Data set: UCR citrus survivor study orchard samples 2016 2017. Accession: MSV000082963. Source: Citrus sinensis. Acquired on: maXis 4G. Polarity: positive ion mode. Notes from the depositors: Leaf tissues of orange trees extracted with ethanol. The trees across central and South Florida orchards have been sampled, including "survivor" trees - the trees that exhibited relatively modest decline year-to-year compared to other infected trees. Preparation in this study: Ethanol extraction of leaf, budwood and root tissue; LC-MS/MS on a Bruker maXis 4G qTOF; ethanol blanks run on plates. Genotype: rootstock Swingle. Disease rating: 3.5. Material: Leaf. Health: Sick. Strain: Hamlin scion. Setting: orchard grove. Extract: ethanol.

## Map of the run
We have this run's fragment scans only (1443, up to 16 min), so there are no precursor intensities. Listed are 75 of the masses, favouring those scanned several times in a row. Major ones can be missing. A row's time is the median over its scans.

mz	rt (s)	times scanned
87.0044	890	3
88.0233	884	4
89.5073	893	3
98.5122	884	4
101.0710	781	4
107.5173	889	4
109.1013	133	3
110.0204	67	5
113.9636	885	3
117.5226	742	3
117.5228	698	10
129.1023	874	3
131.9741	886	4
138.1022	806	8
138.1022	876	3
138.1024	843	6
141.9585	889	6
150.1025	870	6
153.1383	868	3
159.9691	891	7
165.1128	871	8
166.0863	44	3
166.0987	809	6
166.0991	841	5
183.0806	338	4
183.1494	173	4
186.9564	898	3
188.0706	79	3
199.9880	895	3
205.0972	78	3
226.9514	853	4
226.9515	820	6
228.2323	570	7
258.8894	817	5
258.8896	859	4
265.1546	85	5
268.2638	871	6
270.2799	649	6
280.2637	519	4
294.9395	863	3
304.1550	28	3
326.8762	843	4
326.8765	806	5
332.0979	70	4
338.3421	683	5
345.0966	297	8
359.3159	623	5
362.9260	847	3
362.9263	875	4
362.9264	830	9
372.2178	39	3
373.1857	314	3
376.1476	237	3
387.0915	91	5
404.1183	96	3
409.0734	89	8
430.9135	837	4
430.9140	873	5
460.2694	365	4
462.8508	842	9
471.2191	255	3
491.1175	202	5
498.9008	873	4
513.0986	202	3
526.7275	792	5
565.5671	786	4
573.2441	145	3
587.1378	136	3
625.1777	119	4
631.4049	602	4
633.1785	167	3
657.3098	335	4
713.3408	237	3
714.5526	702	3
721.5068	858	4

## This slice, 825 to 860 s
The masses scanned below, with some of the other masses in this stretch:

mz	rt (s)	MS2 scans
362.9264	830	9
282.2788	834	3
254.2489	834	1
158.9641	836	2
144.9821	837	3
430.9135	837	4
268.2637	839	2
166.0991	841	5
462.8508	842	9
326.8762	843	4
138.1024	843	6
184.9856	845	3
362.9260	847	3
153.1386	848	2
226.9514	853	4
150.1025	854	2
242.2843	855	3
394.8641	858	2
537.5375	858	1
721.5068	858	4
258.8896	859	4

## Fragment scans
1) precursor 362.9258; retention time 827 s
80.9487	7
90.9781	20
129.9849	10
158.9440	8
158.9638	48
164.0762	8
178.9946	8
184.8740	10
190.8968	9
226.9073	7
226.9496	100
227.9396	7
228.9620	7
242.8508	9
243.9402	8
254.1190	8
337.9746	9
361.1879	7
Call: Reads as salt cluster ion. A better scan would help confirm this.

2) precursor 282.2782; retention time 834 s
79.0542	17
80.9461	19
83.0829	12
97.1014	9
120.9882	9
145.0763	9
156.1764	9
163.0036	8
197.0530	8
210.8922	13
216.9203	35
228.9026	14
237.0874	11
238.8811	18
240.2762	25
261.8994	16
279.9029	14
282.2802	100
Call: Ion formula probably C18H36NO+. A better scan would help confirm this. Much of the strong signal is not assigned to this ion.

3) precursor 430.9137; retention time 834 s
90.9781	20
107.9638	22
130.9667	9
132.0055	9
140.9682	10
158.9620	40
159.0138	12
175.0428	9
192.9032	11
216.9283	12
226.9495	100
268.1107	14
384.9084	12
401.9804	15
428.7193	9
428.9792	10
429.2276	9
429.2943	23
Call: Reads as salt cluster ion. A better scan would help confirm this.

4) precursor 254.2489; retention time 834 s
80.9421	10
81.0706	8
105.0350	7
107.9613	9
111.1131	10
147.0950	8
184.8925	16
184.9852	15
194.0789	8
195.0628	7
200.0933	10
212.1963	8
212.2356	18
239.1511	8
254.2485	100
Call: Ion formula probably C16H32NO+. A better scan would help confirm this.

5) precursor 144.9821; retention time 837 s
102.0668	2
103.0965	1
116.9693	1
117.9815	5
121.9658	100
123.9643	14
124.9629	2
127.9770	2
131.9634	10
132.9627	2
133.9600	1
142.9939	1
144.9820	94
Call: Reads as inorganic or metal-containing ion.

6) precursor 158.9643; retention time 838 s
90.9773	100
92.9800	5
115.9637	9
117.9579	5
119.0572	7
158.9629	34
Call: Reads as salt cluster ion. A better scan would help confirm this.

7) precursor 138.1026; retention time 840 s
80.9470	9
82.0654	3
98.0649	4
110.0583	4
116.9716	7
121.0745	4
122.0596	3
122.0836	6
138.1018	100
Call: Ion formula probably C7H12N3+.

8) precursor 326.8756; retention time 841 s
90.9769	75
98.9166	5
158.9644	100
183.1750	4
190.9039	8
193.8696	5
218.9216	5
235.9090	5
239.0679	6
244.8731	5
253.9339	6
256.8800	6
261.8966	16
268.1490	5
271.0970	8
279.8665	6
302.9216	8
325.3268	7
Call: Likely salt cluster ion: C2H6O6Cl2Na4K+. A better scan would help confirm this.

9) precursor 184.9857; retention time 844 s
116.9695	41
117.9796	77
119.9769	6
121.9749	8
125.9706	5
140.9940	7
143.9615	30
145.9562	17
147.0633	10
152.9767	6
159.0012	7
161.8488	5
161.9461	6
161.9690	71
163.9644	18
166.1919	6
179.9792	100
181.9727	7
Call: Reads as inorganic or metal-containing ion.

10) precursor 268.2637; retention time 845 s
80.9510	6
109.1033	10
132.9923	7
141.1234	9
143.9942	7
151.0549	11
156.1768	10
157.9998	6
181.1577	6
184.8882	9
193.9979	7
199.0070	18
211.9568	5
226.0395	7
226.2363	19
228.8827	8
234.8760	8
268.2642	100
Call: Ion formula probably C17H34NO+. A better scan would help confirm this.

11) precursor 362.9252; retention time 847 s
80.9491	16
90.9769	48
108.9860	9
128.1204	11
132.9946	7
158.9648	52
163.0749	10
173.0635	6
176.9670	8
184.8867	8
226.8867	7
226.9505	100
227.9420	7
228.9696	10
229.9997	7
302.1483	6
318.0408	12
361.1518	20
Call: Reads as salt cluster ion.

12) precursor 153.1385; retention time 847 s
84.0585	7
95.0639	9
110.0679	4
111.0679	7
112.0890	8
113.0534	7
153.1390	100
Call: Ion formula probably C9H17N2+. A better scan would help confirm this.

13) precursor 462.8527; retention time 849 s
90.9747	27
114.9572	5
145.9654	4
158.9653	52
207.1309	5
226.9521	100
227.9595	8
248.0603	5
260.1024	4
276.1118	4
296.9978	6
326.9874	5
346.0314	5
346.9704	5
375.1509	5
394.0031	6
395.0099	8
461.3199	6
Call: Reads as inorganic or metal-containing ion.

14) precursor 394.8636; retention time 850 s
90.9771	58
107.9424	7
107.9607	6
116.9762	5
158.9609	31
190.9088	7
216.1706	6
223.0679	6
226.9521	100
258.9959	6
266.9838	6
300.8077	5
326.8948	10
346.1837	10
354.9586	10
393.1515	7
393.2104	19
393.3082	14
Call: Reads as inorganic or metal-containing ion.

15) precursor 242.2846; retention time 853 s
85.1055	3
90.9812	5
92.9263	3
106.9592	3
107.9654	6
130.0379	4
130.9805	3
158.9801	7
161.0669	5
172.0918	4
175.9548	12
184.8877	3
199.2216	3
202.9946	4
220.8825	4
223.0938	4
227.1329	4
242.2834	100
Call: Ion formula probably C16H36N+.

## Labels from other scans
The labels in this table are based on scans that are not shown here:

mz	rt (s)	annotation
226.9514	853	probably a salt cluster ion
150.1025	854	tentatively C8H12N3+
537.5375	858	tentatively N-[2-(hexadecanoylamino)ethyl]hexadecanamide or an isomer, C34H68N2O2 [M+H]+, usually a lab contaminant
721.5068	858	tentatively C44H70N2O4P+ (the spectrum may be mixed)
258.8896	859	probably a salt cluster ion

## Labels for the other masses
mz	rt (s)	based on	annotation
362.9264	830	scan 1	probably a salt cluster ion
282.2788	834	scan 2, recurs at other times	tentatively C18H36NO+ (the spectrum may be mixed) (perhaps background, or a peak's tail)
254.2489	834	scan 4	tentatively C16H32NO+
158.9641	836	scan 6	probably a salt cluster ion
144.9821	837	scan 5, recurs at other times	probably an inorganic or metal-containing ion (perhaps background, or a peak's tail)
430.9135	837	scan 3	probably a salt cluster ion
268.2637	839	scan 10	tentatively C17H34NO+
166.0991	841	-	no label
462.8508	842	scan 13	probably an inorganic or metal-containing ion
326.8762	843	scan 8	probably a salt cluster ion
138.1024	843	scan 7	tentatively C7H12N3+
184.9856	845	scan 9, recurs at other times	probably an inorganic or metal-containing ion (perhaps background, or a peak's tail)
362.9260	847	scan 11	probably a salt cluster ion
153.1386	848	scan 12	tentatively C9H17N2+
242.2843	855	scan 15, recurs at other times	tentatively C16H36N+ (perhaps background, or a peak's tail)
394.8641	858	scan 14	probably an inorganic or metal-containing ion